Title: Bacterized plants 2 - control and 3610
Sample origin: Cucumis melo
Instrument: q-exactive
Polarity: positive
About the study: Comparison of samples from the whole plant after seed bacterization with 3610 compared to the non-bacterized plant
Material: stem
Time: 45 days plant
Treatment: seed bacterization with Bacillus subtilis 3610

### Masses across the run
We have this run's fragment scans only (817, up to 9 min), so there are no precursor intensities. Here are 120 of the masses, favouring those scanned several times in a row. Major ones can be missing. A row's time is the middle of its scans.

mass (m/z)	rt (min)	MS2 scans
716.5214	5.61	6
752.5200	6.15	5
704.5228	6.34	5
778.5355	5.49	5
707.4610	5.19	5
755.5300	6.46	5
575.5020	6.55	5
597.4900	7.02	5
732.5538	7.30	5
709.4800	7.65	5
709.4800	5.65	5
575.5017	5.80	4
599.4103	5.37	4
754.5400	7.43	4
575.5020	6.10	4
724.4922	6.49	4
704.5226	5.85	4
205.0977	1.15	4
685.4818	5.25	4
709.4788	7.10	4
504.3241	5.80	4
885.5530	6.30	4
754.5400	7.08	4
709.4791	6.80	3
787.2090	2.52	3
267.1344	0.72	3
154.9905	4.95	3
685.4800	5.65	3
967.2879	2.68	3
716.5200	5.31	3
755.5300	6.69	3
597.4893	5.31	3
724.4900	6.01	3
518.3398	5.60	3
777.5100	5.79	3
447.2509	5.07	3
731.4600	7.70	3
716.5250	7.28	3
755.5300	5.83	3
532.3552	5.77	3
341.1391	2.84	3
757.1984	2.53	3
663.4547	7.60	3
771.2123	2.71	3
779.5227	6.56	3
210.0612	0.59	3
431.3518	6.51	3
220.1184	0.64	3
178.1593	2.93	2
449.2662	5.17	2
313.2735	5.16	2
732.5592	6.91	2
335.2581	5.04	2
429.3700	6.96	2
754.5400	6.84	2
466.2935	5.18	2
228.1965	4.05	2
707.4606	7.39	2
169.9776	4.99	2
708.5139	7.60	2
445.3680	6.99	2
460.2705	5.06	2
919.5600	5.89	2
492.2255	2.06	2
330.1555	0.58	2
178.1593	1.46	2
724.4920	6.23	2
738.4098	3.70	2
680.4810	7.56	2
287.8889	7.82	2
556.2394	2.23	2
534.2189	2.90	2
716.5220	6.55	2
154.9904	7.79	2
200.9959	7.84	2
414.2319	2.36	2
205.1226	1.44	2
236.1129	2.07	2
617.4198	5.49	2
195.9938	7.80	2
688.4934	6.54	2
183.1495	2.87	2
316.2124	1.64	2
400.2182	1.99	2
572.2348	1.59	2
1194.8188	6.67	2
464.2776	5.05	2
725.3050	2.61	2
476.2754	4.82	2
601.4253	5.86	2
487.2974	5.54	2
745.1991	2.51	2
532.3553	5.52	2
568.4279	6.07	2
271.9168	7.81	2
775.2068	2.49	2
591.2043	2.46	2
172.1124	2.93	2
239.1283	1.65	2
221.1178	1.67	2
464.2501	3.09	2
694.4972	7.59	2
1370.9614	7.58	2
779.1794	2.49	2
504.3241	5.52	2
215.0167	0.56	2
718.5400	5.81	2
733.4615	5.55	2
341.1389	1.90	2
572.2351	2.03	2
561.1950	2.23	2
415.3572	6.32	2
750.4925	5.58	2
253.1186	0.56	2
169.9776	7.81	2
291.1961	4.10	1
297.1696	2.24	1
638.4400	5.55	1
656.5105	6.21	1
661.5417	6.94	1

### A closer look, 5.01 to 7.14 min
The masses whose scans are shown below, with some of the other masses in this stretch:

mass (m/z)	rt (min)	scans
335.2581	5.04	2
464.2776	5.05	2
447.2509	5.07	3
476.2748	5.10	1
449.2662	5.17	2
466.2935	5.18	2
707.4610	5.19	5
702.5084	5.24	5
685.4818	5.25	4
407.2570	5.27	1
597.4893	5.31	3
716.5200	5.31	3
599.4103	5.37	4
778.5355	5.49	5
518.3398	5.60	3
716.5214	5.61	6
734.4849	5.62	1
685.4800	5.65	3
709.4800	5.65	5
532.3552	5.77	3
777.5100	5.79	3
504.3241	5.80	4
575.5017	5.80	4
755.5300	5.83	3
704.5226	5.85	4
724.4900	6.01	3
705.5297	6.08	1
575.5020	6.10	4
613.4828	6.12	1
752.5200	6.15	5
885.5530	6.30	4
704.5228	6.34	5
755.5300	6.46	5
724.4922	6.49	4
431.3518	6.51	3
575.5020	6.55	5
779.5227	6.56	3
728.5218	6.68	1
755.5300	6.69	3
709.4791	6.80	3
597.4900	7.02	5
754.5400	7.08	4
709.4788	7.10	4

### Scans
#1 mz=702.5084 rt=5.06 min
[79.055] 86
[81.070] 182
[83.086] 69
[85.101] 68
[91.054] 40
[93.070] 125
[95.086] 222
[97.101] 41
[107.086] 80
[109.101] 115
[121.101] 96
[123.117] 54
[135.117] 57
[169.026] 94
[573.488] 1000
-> Ion formula C38H73NO8P+; adduct and structure open.
Assigned peaks: m/z 79.055 C6H7+ | m/z 81.070 C6H9+ | m/z 83.086 C6H11+ | m/z 85.101 C6H13+ | m/z 91.054 C7H7+ | m/z 93.070 C7H9+ | m/z 95.086 C7H11+ | m/z 97.101 C7H13+ | m/z 107.086 C8H11+ | m/z 109.101 C8H13+ | m/z 121.101 C9H13+ | m/z 123.117 C9H15+ | m/z 135.117 C10H15+ | m/z 169.026 C4H10O5P+ | m/z 573.488 C37H65O4+

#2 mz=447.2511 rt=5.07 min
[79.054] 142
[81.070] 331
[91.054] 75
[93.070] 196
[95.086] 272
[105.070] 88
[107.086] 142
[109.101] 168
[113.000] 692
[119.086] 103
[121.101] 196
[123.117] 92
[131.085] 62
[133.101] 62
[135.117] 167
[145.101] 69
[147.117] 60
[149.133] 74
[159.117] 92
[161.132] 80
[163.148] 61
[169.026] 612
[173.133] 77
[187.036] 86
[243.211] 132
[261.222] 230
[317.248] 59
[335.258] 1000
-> C22H40O7P+; most likely C22H39O7P as [M+H]+. No structure assigned. Likely class: Glycerophospholipids.
Assigned peaks: m/z 79.054 C6H7+ | m/z 81.070 C6H9+ | m/z 91.054 C7H7+ | m/z 93.070 C7H9+ | m/z 95.086 C7H11+ | m/z 105.070 C8H9+ | m/z 107.086 C8H11+ | m/z 109.101 C8H13+ | m/z 113.000 CH6O4P+ | m/z 119.086 C9H11+ | m/z 121.101 C9H13+ | m/z 123.117 C9H15+ | m/z 131.085 C10H11+ | m/z 133.101 C10H13+ | m/z 135.117 C10H15+ | m/z 145.101 C11H13+ | m/z 147.117 C11H15+ | m/z 149.133 C11H17+ | m/z 159.117 C12H15+ | m/z 161.132 C12H17+ | m/z 163.148 C12H19+ | m/z 169.026 C4H10O5P+ | m/z 173.133 C13H17+ | m/z 187.036 C4H12O6P+ | m/z 243.211 C18H27+ | m/z 261.222 C18H29O+ | m/z 317.248 C21H33O2+ | m/z 335.258 C21H35O3+
Ranked candidates for C22H39O7P [M+H]+: CCC=CCC=CCC=CCCCCCCCC(=O)OCC(O)COP(=O)(O)OC (in silico), p=11% | CCC=CCC=CCC=CCCCCCCCC(=O)OC(CO)COP(=O)(O)OC (in silico), p=4% | something else, p=85%

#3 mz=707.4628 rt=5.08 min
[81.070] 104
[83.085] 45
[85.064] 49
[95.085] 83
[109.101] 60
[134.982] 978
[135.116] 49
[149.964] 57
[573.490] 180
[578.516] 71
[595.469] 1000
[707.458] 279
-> C38H69NaO8P+; most likely C38H69O8P as [M+Na]+. No structure assigned. Likely class: Glycerophospholipids.
Assigned peaks: m/z 81.070 C6H9+ | m/z 83.085 C6H11+ | m/z 85.064 C5H9O+ | m/z 95.085 C7H11+ | m/z 109.101 C8H13+ | m/z 134.982 CH5NaO4P+ | m/z 135.116 C10H15+ | m/z 573.490 C37H65O4+ | m/z 707.458 precursor

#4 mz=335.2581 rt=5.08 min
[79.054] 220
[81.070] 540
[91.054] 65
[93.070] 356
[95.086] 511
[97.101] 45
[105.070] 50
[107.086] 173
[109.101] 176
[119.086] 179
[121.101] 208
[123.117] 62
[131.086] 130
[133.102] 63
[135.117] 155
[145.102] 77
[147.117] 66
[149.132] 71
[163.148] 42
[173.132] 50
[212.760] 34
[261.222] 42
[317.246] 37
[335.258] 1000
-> Ion formula C21H35O3+; adduct and structure open.
Assigned peaks: m/z 79.054 C6H7+ | m/z 81.070 C6H9+ | m/z 91.054 C7H7+ | m/z 93.070 C7H9+ | m/z 95.086 C7H11+ | m/z 97.101 C7H13+ | m/z 105.070 C8H9+ | m/z 107.086 C8H11+ | m/z 109.101 C8H13+ | m/z 119.086 C9H11+ | m/z 121.101 C9H13+ | m/z 123.117 C9H15+ | m/z 131.086 C10H11+ | m/z 133.102 C10H13+ | m/z 135.117 C10H15+ | m/z 145.102 C11H13+ | m/z 147.117 C11H15+ | m/z 149.132 C11H17+ | m/z 163.148 C12H19+ | m/z 173.132 C13H17+ | m/z 261.222 C18H29O+ | m/z 317.246 C21H33O2+ | m/z 335.258 precursor

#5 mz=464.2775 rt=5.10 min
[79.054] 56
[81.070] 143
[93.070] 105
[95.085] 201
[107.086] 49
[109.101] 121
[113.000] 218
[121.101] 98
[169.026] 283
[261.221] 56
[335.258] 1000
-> Appears at about the same time as scan 2, and the two masses fit one molecule, C22H39O7P, as [M+H]+ there and [M+NH4]+ here. So this ion is probably C22H43NO7P+.
Assigned peaks: m/z 79.054 C6H7+ | m/z 81.070 C6H9+ | m/z 93.070 C7H9+ | m/z 95.085 C7H11+ | m/z 107.086 C8H11+ | m/z 109.101 C8H13+ | m/z 113.000 CH6O4P+ | m/z 121.101 C9H13+ | m/z 169.026 C4H10O5P+ | m/z 261.221 C18H29O+ | m/z 335.258 C21H35O3+
Ranked candidates for C22H39O7P [M+NH4]+: CCC=CCC=CCC=CCCCCCCCC(=O)OCC(O)COP(=O)(O)OC (in silico), p=16% | CCC=CCC=CCC=CCCCCCCCC(=O)OC(CO)COP(=O)(O)OC (in silico), p=3% | something else, p=81%

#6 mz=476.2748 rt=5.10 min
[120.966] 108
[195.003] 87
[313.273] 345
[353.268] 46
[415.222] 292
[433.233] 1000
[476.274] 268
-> LPE 16:0, C21H44NO7P, [M+Na]+ (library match). Belongs to lysophosphatidylethanolamine.
Assigned peaks: m/z 195.003 C3H9NaO6P+ | m/z 313.273 C19H37O3+ | m/z 353.268 C19H38NaO4+ | m/z 415.222 C19H37NaO6P+ | m/z 433.233 C19H39NaO7P+ | m/z 476.274 precursor

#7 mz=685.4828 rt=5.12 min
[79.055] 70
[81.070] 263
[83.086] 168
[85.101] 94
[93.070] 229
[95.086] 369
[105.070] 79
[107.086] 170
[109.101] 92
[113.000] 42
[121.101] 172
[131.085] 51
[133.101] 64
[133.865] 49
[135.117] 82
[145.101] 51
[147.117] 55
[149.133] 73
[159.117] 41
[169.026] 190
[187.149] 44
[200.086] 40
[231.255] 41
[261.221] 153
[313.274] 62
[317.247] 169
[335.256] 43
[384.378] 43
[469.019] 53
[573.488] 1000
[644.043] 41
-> C38H70O8P+; most likely C38H69O8P as [M+H]+. No structure assigned. Likely class: Glycerophospholipids.
Assigned peaks: m/z 79.055 C6H7+ | m/z 81.070 C6H9+ | m/z 83.086 C6H11+ | m/z 85.101 C6H13+ | m/z 93.070 C7H9+ | m/z 95.086 C7H11+ | m/z 105.070 C8H9+ | m/z 107.086 C8H11+ | m/z 109.101 C8H13+ | m/z 113.000 CH6O4P+ | m/z 121.101 C9H13+ | m/z 131.085 C10H11+ | m/z 133.101 C10H13+ | m/z 135.117 C10H15+ | m/z 145.101 C11H13+ | m/z 147.117 C11H15+ | m/z 149.133 C11H17+ | m/z 159.117 C12H15+ | m/z 169.026 C4H10O5P+ | m/z 187.149 C14H19+ | m/z 261.221 C18H29O+ | m/z 313.274 C19H37O3+ | m/z 317.247 C21H33O2+ | m/z 573.488 C37H65O4+

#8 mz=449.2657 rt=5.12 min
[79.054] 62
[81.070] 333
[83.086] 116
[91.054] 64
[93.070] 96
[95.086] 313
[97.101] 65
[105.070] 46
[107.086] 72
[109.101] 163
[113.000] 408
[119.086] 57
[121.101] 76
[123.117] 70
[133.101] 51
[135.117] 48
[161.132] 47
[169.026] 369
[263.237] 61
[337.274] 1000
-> C22H42O7P+; most likely C22H41O7P as [M+H]+. No structure assigned. Likely class: Glycerophospholipids.
Assigned peaks: m/z 79.054 C6H7+ | m/z 81.070 C6H9+ | m/z 83.086 C6H11+ | m/z 91.054 C7H7+ | m/z 93.070 C7H9+ | m/z 95.086 C7H11+ | m/z 97.101 C7H13+ | m/z 105.070 C8H9+ | m/z 107.086 C8H11+ | m/z 109.101 C8H13+ | m/z 113.000 CH6O4P+ | m/z 119.086 C9H11+ | m/z 121.101 C9H13+ | m/z 123.117 C9H15+ | m/z 133.101 C10H13+ | m/z 135.117 C10H15+ | m/z 161.132 C12H17+ | m/z 169.026 C4H10O5P+ | m/z 263.237 C18H31O+ | m/z 337.274 C21H37O3+
Ranked candidates for C22H41O7P [M+H]+: CCCCCC=CCC=CCCCCCCCC(=O)OCC(O)COP(=O)(O)OC, p=44% | CCCCCC=CCC=CCCCCCCCC(=O)OC(CO)COP(=O)(O)OC (in silico), p=5% | something else, p=51%

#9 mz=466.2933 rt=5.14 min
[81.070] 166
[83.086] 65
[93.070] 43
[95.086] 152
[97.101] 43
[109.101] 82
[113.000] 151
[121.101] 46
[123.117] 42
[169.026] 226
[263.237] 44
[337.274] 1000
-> Appears at about the same time as scan 8, and together they fit one molecule, C22H41O7P, as [M+H]+ there and [M+NH4]+ here. Tentatively CCCCCC=CCC=CCCCCCCCC(=O)OCC(O)COP(=O)(O)OC or a related isomer (C22H41O7P, [M+NH4]+). Likely class: Glycerophospholipids.
Assigned peaks: m/z 81.070 C6H9+ | m/z 83.086 C6H11+ | m/z 93.070 C7H9+ | m/z 95.086 C7H11+ | m/z 97.101 C7H13+ | m/z 109.101 C8H13+ | m/z 113.000 CH6O4P+ | m/z 121.101 C9H13+ | m/z 123.117 C9H15+ | m/z 169.026 C4H10O5P+ | m/z 263.237 C18H31O+ | m/z 337.274 C21H37O3+

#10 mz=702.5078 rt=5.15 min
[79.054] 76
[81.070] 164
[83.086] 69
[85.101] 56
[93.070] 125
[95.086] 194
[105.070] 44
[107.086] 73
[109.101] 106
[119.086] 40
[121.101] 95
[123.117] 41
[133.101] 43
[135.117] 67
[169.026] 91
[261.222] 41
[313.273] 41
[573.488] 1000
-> Ion formula C38H73NO8P+; adduct and structure open. Likely class: Glycerophospholipids.
Assigned peaks: m/z 79.054 C6H7+ | m/z 81.070 C6H9+ | m/z 83.086 C6H11+ | m/z 85.101 C6H13+ | m/z 93.070 C7H9+ | m/z 95.086 C7H11+ | m/z 105.070 C8H9+ | m/z 107.086 C8H11+ | m/z 109.101 C8H13+ | m/z 119.086 C9H11+ | m/z 121.101 C9H13+ | m/z 123.117 C9H15+ | m/z 133.101 C10H13+ | m/z 135.117 C10H15+ | m/z 169.026 C4H10O5P+ | m/z 261.222 C18H29O+ | m/z 313.273 C19H37O3+ | m/z 573.488 C37H65O4+

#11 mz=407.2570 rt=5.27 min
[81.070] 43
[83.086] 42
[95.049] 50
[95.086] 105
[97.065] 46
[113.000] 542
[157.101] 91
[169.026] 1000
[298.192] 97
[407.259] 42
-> C20H40O6P+; most likely C20H39O6P as [M+H]+. No structure assigned.
Assigned peaks: m/z 81.070 C6H9+ | m/z 83.086 C6H11+ | m/z 95.049 C6H7O+ | m/z 95.086 C7H11+ | m/z 97.065 C6H9O+ | m/z 113.000 CH6O4P+ | m/z 157.101 C12H13+ | m/z 169.026 C4H10O5P+ | m/z 407.259 precursor
Ranked candidates: CCCCCCCCCCCCCCCC(=O)OCC1COP(=O)(OC)O1 as [M+H]+ (in silico), p=16% | CCCCCCCCCCCCCCCC(=O)OCC(O)COP(=O)(O)OC as [M+H-H2O]+, p=9% | something else, p=75%

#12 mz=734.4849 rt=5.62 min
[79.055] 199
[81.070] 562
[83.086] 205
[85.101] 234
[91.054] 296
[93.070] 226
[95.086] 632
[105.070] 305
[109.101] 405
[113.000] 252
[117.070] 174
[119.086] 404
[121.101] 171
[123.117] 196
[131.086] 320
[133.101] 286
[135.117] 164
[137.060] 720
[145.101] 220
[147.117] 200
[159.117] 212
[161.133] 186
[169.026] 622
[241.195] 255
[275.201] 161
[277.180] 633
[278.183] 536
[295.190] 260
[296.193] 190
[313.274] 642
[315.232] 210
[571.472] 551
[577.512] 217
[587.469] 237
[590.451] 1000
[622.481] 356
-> Small ions: 161.133 C12H17+, 159.117 C12H15+, 147.117 C11H15+, 145.101 C11H13+, 135.117 C10H15+, 133.101 C10H13+, 131.086 C10H11+, 123.117 C9H15+, 121.101 C9H13+, 119.086 C9H11+, 117.070 C9H9+, 109.101 C8H13+, 105.070 C8H9+, 95.086 C7H11+, 93.070 C7H9+, 91.054 C7H7+, 85.101 C6H13+, 83.086 C6H11+, 81.070 C6H9+, 79.055 C6H7+.

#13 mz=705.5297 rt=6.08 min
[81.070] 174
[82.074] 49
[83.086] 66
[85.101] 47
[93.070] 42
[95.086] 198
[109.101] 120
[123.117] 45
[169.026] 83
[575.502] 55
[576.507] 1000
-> Ion formula probably C38H75NO8P+. The selected precursor is its M+1 isotope peak.

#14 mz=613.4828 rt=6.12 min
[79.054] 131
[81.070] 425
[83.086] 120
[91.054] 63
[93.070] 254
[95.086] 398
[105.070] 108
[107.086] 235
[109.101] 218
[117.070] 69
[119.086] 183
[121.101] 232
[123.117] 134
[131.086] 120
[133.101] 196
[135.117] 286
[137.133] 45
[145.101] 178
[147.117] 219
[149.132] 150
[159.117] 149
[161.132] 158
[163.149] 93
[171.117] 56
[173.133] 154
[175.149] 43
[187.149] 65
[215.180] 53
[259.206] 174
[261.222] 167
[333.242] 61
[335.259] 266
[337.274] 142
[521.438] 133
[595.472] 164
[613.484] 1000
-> Ion formula probably C39H65O5+.
Assigned peaks: m/z 79.054 C6H7+ | m/z 81.070 C6H9+ | m/z 83.086 C6H11+ | m/z 91.054 C7H7+ | m/z 93.070 C7H9+ | m/z 95.086 C7H11+ | m/z 105.070 C8H9+ | m/z 107.086 C8H11+ | m/z 109.101 C8H13+ | m/z 117.070 C9H9+ | m/z 119.086 C9H11+ | m/z 121.101 C9H13+ | m/z 123.117 C9H15+ | m/z 131.086 C10H11+ | m/z 133.101 C10H13+ | m/z 135.117 C10H15+ | m/z 137.133 C10H17+ | m/z 145.101 C11H13+ | m/z 147.117 C11H15+ | m/z 149.132 C11H17+ | m/z 159.117 C12H15+ | m/z 161.132 C12H17+ | m/z 163.149 C12H19+ | m/z 171.117 C13H15+ | m/z 173.133 C13H17+ | m/z 175.149 C13H19+ | m/z 187.149 C14H19+ | m/z 215.180 C16H23+ | m/z 259.206 C18H27O+ | m/z 261.222 C18H29O+ | m/z 333.242 C21H33O3+ | m/z 335.259 C21H35O3+ | m/z 337.274 C21H37O3+ | m/z 521.438 C36H57O2+ | m/z 595.472 C39H63O4+ | m/z 613.484 precursor

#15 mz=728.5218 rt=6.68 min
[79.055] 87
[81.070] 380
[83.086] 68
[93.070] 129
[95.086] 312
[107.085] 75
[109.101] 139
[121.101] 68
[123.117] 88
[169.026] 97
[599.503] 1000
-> [M+NH4]+ of C40H71O8P; probably CCCCCC=CCC=CCCCCCCCC(=O)OCC(COP(=O)(O)OC)OC(=O)CCCCCCCC=CCC=CCCCCC or a near isomer. Likely class: Glycerophospholipids.
Assigned peaks: m/z 79.055 C6H7+ | m/z 81.070 C6H9+ | m/z 83.086 C6H11+ | m/z 93.070 C7H9+ | m/z 95.086 C7H11+ | m/z 107.085 C8H11+ | m/z 109.101 C8H13+ | m/z 121.101 C9H13+ | m/z 123.117 C9H15+ | m/z 169.026 C4H10O5P+ | m/z 599.503 C39H67O4+

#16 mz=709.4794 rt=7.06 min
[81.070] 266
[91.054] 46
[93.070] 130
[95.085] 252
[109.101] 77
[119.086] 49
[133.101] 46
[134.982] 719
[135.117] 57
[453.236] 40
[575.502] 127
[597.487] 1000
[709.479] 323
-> C38H71NaO8P+; most likely C38H71O8P as [M+Na]+. No structure assigned. Likely class: Glycerophospholipids.
Assigned peaks: m/z 81.070 C6H9+ | m/z 91.054 C7H7+ | m/z 93.070 C7H9+ | m/z 95.085 C7H11+ | m/z 109.101 C8H13+ | m/z 119.086 C9H11+ | m/z 133.101 C10H13+ | m/z 134.982 CH5NaO4P+ | m/z 135.117 C10H15+ | m/z 709.479 precursor

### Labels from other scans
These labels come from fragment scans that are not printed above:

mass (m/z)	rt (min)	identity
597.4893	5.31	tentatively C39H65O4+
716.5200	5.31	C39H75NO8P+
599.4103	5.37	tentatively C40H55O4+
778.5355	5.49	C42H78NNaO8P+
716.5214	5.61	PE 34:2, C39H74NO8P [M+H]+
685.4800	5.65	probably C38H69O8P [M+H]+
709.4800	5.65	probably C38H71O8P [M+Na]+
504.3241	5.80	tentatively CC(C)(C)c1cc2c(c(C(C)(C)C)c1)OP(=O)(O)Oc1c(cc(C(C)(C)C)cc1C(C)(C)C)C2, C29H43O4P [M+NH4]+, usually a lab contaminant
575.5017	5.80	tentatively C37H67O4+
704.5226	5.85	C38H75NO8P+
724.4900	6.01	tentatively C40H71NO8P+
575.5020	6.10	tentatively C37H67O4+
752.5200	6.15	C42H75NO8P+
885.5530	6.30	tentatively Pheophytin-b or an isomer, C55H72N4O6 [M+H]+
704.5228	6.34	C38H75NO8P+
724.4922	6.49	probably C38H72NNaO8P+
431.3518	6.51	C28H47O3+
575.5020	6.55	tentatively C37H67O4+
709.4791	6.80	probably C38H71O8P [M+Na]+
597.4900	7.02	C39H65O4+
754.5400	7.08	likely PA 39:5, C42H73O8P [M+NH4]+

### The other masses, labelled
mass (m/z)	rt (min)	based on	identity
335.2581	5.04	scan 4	C21H35O3+
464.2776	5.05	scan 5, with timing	probably [M+NH4]+ of the molecule that gives 447.2509 (C22H39O7P)
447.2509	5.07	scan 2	probably C22H39O7P [M+H]+
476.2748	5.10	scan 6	putatively LPE 16:0, C21H44NO7P [M+Na]+
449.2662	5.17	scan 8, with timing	probably [M+H]+ of the molecule that gives 466.2935 (tentatively CCCCCC=CCC=CCCCCCCCC(=O)OCC(O)COP(=O)(O)OC or an isomer)
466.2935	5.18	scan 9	tentatively CCCCCC=CCC=CCCCCCCCC(=O)OCC(O)COP(=O)(O)OC or an isomer, C22H41O7P [M+NH4]+
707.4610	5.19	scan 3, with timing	probably [M+Na]+ of the molecule that gives 685.4818 (C38H69O8P)
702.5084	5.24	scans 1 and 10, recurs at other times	C38H73NO8P+ (perhaps background, or a peak's tail)
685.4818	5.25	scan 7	probably C38H69O8P [M+H]+
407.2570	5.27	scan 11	probably C20H39O6P [M+H]+
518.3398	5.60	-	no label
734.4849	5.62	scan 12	no label
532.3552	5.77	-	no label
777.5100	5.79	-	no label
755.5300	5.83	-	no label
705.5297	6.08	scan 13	perhaps an isotope peak of C38H75NO8P+
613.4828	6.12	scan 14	tentatively C39H65O5+
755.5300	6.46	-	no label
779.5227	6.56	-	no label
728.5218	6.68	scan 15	likely CCCCCC=CCC=CCCCCCCCC(=O)OCC(COP(=O)(O)OC)OC(=O)CCCCCCCC=CCC=CCCCCC or an isomer, C40H71O8P [M+NH4]+
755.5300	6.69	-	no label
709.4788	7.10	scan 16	probably C38H71O8P [M+Na]+

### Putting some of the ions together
- At 5.07 min, 2 masses probably come from one molecule, C22H39O7P: 447.2509 [M+H]+ and 464.2776 [M+NH4]+.
- At 5.18 min, 2 masses probably come from one molecule, tentatively CCCCCC=CCC=CCCCCCCCC(=O)OCC(O)COP(=O)(O)OC or an isomer (C22H41O7P): 466.2935 [M+NH4]+ and 449.2662 [M+H]+.
- At 5.25 min, 2 masses probably come from one molecule, C38H69O8P: 685.4818 [M+H]+ and 707.4610 [M+Na]+.